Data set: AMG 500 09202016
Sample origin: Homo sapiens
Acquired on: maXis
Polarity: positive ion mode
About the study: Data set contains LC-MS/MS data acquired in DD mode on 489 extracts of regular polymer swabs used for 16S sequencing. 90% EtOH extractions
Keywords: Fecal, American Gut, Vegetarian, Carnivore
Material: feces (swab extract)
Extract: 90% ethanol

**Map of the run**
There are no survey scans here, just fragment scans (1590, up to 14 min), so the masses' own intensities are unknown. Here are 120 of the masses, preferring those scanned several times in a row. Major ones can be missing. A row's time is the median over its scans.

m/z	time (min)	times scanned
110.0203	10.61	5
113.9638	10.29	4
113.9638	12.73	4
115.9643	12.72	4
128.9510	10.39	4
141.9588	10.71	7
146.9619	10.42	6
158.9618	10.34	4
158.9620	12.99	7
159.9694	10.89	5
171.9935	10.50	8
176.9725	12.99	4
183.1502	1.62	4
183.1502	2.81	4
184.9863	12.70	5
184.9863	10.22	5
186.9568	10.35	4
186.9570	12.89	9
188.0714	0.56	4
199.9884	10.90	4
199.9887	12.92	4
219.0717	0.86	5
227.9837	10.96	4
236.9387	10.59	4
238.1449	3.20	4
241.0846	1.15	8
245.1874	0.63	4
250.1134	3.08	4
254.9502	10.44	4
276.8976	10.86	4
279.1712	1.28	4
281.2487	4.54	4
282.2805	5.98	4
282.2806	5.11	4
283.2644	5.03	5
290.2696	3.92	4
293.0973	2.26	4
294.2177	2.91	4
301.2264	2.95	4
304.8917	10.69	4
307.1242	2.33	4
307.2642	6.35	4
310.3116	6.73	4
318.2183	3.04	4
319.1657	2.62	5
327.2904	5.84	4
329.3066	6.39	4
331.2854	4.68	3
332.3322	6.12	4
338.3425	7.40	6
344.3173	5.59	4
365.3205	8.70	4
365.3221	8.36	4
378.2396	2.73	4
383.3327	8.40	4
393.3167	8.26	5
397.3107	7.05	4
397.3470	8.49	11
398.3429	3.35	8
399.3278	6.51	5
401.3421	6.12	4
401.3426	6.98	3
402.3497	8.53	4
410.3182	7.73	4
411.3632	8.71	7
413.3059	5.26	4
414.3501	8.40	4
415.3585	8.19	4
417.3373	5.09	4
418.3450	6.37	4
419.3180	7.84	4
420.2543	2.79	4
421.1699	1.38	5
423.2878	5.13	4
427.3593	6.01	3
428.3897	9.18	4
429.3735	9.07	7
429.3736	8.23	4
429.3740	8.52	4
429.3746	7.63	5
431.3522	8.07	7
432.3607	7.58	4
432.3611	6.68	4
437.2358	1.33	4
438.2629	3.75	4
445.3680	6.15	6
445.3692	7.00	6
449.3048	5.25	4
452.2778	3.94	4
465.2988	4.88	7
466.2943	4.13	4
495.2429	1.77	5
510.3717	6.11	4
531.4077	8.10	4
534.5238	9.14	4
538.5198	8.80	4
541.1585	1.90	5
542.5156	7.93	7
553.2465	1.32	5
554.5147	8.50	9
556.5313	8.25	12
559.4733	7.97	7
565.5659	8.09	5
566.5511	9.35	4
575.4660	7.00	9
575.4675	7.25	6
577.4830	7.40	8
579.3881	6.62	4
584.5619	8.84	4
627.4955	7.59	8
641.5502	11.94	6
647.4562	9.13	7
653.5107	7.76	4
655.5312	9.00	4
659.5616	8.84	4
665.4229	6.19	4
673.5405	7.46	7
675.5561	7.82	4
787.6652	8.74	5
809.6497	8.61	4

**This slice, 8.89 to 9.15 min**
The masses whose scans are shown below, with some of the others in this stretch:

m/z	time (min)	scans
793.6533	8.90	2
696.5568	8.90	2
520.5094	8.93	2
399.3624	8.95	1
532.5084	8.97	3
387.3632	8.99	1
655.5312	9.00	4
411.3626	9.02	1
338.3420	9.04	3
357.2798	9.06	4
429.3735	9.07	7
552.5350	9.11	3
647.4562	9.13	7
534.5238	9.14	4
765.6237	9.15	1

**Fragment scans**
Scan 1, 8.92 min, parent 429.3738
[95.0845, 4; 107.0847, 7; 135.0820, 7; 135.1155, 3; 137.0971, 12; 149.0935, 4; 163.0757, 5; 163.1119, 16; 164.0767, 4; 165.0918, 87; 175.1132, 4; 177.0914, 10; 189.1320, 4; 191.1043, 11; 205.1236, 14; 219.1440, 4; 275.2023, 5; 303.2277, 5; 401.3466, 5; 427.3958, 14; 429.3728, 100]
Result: Ion formula C29H49O2+; adduct and structure open.
Peak formulas, by exact mass: 137.0971: C9H13O+; 163.0757: C10H11O2+; 163.1119: C11H15O+; 165.0918: C10H13O2+; 175.1132: C12H15O+; 177.0914: C11H13O2+; 205.1236: C13H17O2+; 275.2023: C18H27O2+ (loss of C11H22); 429.3728: precursor

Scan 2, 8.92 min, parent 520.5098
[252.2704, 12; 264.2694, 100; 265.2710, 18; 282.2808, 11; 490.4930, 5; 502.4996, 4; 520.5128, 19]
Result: Ion formula C34H66NO2+; adduct and structure open. Class: Sphingolipids.
Peak formulas, by exact mass: 252.2704: C17H34N+; 264.2694: C18H34N+; 282.2808: C18H36NO+; 502.4996: C34H64NO+ (loss of H2O); 520.5128: precursor

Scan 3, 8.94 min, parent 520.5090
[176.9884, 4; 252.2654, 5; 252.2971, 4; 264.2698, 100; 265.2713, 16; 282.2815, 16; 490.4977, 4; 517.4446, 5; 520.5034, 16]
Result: Ion formula C34H66NO2+; adduct and structure open. Class: Sphingolipids.
Peak formulas, by exact mass: 264.2698: C18H34N+; 282.2815: C18H36NO+; 490.4977: C33H64NO+ (loss of CH2O)

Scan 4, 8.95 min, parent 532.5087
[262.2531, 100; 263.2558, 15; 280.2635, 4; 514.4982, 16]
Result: Ion formula C35H66NO2+; adduct and structure open.
Peak formulas, by exact mass: 262.2531: C18H32N+; 280.2635: C18H34NO+; 514.4982: C35H64NO+ (loss of H2O)

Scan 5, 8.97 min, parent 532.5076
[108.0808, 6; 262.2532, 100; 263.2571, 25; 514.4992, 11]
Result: Tentatively the lipid Cer 35:2;O2 (C35H67NO3, [M+H-H2O]+).
Peak formulas, by exact mass: 108.0808: C7H10N+; 262.2532: C18H32N+; 514.4992: C35H64NO+ (loss of H2O)

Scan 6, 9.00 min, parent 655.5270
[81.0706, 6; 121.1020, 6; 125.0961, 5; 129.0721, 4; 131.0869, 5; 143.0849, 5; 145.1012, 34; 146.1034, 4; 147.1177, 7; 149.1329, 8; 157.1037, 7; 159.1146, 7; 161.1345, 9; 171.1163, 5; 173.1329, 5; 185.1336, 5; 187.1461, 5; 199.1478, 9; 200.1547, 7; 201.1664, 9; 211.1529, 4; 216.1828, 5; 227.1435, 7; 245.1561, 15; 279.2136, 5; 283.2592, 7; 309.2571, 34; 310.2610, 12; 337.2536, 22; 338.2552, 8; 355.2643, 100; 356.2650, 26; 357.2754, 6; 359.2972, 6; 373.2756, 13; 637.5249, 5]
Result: C42H71O5+; most likely C42H70O5 as [M+H]+. No structure assigned. Class: Steroids and steroid derivatives.
Peak formulas, by exact mass: 81.0706: C6H9+; 121.1020: C9H13+; 125.0961: C8H13O+; 131.0869: C10H11+; 145.1012: C11H13+; 147.1177: C11H15+; 149.1329: C11H17+; 171.1163: C13H15+; 173.1329: C13H17+; 185.1336: C14H17+; 199.1478: C15H19+; 227.1435: C16H19O+; 309.2571: C23H33+; 337.2536: C24H33O+; 355.2643: C24H35O2+; 359.2972: C24H39O2+; 373.2756: C24H37O3+; 637.5249: C42H69O4+ (loss of H2O)
Candidates for C42H70O5 [M+H]+, with the chance of each: 12-keto lithocholic acid-oleic acid, CCCCCCCCC=CCCCCCCCC(=O)OC1CCC2(C)C(CCC3C2CC(=O)C2(C)C(C(C)CCC(=O)O)CCC32)C1 (in silico): 0.19; none of these: 0.81

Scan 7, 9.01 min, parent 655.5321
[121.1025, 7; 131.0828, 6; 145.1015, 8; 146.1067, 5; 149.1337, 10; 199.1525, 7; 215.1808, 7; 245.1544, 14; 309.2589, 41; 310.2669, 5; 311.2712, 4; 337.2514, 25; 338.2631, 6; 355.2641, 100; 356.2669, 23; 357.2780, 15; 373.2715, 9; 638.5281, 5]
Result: C42H71O5+; most likely C42H70O5 as [M+H]+. No structure assigned. Class: Steroids and steroid derivatives.
Peak formulas, by exact mass: 121.1025: C9H13+; 145.1015: C11H13+; 149.1337: C11H17+; 215.1808: C16H23+; 245.1544: C16H21O2+; 309.2589: C23H33+; 355.2641: C24H35O2+; 357.2780: C24H37O2+
Candidates for C42H70O5 [M+H]+, with the chance of each: 12-keto lithocholic acid-oleic acid, CCCCCCCCC=CCCCCCCCC(=O)OC1CCC2(C)C(CCC3C2CC(=O)C2(C)C(C(C)CCC(=O)O)CCC32)C1 (in silico): 0.19; none of these: 0.81

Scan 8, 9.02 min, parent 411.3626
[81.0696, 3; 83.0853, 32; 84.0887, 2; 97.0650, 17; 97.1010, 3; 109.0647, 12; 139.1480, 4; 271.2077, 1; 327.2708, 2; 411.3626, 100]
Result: C29H47O+; most likely C29H46O as [M+H]+. No structure assigned. Class: Steroids and steroid derivatives.
Peak formulas, by exact mass: 81.0696: C6H9+; 83.0853: C6H11+; 97.0650: C6H9O+; 97.1010: C7H13+; 109.0647: C7H9O+; 139.1480: C10H19+; 271.2077: C19H27O+ (loss of C10H20); 327.2708: C23H35O+ (loss of C6H12); 411.3626: precursor
Candidates for C29H46O [M+H]+, with the chance of each: Stigmasta-4,22-dien-3-one, CCC(C=CC(C)C1CCC2C3CCC4=CC(=O)CCC4(C)C3CCC12C)C(C)C: 0.49; C=C(C)C(C)(C)CCC(C)C1CCC2C3CCC4=CC(=O)CCC4(C)C3CCC12C: 0.04; CCC(=CCC(C)C)C(C)C1CCC2C3CCC4=CC(=O)CCC4(C)C3CCC12C: 0.04; none of these: 0.43

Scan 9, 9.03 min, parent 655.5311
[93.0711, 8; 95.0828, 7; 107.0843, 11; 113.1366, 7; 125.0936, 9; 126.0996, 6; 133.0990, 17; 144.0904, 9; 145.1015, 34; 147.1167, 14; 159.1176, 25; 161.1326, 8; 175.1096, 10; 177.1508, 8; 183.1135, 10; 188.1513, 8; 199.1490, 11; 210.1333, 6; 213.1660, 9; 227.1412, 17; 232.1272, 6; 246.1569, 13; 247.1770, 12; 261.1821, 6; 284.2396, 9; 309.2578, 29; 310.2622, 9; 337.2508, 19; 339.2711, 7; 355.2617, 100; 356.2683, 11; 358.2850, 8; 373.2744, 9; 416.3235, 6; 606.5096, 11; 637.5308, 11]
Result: Tentative composition C42H71O5+. This scan alone may not settle the call.

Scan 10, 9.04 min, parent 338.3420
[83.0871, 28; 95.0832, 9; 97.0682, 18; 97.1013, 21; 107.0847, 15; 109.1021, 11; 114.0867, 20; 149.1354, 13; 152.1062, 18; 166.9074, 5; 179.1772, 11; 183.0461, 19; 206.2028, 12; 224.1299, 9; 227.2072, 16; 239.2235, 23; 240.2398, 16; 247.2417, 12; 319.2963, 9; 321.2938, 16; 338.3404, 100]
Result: Ion formula C22H44NO+; adduct and structure open.

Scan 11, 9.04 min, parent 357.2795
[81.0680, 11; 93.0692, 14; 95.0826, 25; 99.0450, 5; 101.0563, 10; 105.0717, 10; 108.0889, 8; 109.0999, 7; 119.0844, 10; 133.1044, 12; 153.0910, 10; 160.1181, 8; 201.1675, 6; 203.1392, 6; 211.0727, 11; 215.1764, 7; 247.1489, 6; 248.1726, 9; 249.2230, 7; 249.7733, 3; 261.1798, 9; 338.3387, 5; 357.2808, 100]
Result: Tentative composition C24H37O2+.

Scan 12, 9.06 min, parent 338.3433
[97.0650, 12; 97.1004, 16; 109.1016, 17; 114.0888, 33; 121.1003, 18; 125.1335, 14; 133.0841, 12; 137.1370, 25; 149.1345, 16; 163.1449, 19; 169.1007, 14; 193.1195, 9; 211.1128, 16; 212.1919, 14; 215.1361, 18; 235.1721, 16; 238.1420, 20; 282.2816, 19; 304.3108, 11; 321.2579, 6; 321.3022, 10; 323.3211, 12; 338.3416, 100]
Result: Tentative composition C22H44NO+. This scan alone may not settle the call.

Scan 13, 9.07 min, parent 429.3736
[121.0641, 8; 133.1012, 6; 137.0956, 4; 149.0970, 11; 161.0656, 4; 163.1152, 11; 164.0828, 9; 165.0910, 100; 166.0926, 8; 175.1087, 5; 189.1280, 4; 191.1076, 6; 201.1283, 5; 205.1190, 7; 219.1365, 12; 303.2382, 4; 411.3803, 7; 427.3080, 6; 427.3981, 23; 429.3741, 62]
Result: Ion formula C29H49O2+; adduct and structure open.
Peak formulas, by exact mass: 133.1012: C10H13+; 137.0956: C9H13O+; 149.0970: C10H13O+; 165.0910: C10H13O2+; 189.1280: C13H17O+; 191.1076: C12H15O2+; 201.1283: C14H17O+; 429.3741: precursor

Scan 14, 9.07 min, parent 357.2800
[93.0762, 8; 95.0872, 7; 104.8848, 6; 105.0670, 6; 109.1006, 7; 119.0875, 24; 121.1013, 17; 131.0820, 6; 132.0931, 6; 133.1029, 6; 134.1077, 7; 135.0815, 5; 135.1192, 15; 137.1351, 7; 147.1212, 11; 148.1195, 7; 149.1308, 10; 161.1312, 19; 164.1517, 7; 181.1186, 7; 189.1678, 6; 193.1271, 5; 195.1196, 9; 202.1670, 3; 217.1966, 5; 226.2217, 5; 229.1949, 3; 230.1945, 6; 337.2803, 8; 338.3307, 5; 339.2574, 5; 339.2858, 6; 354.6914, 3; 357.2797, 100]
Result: Tentative composition C24H37O2+. This scan alone may not settle the call.

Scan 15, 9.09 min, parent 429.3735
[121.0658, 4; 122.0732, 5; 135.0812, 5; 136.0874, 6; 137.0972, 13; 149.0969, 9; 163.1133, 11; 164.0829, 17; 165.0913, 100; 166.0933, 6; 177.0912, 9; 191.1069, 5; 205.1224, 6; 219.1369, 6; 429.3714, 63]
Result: Ion formula C29H49O2+; adduct and structure open. Class: Prenol lipids.
Peak formulas, by exact mass: 121.0658: C8H9O+; 135.0812: C9H11O+; 137.0972: C9H13O+; 149.0969: C10H13O+; 163.1133: C11H15O+; 164.0829: C10H12O2+•; 165.0913: C10H13O2+; 177.0912: C11H13O2+; 191.1069: C12H15O2+; 205.1224: C13H17O2+; 429.3714: precursor

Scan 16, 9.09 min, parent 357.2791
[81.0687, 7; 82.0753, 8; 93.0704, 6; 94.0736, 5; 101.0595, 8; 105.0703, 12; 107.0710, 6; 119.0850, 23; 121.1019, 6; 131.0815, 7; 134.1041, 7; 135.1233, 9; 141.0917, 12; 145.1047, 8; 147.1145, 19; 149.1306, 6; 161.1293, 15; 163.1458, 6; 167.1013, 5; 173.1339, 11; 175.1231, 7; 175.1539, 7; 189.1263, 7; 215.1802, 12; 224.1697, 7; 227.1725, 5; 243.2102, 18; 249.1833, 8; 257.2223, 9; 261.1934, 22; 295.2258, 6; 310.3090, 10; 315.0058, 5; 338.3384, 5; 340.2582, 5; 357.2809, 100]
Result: Tentative composition C24H37O2+.

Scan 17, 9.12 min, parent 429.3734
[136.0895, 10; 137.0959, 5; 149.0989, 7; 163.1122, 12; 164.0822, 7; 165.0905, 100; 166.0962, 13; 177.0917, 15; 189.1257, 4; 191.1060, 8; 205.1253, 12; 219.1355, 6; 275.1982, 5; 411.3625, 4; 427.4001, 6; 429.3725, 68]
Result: Ion formula C29H49O2+; adduct and structure open.
Peak formulas, by exact mass: 136.0895: C9H12O+•; 137.0959: C9H13O+; 163.1122: C11H15O+; 165.0905: C10H13O2+; 177.0917: C11H13O2+; 411.3625: C29H47O+ (loss of H2O); 429.3725: precursor

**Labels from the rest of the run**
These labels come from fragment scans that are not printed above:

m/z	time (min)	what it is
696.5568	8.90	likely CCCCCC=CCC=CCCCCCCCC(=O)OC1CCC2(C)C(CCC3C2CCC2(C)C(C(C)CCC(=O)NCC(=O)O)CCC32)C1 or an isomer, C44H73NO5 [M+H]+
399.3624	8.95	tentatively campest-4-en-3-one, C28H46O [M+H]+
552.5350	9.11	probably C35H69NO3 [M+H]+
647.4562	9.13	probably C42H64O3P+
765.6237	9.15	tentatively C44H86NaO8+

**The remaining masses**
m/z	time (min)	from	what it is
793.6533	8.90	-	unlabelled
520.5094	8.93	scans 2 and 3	C34H66NO2+
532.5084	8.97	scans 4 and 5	tentatively Cer 35:2;O2, C35H67NO3 [M+H-H2O]+
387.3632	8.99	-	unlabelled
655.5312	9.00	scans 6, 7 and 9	probably C42H70O5 [M+H]+
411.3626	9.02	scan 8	probably C29H46O [M+H]+
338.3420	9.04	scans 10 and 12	probably C22H44NO+
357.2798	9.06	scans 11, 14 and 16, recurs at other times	tentatively C24H37O2+ (perhaps background, or a peak's tail)
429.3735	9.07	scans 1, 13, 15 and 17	C29H49O2+
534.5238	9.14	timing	probably [M+H-H2O]+ of the molecule that gives 552.5350 (C35H69NO3)

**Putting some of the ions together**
- At 9.11 min, 2 masses probably come from one molecule, C35H69NO3: 552.5350 [M+H]+ and 534.5238 [M+H-H2O]+.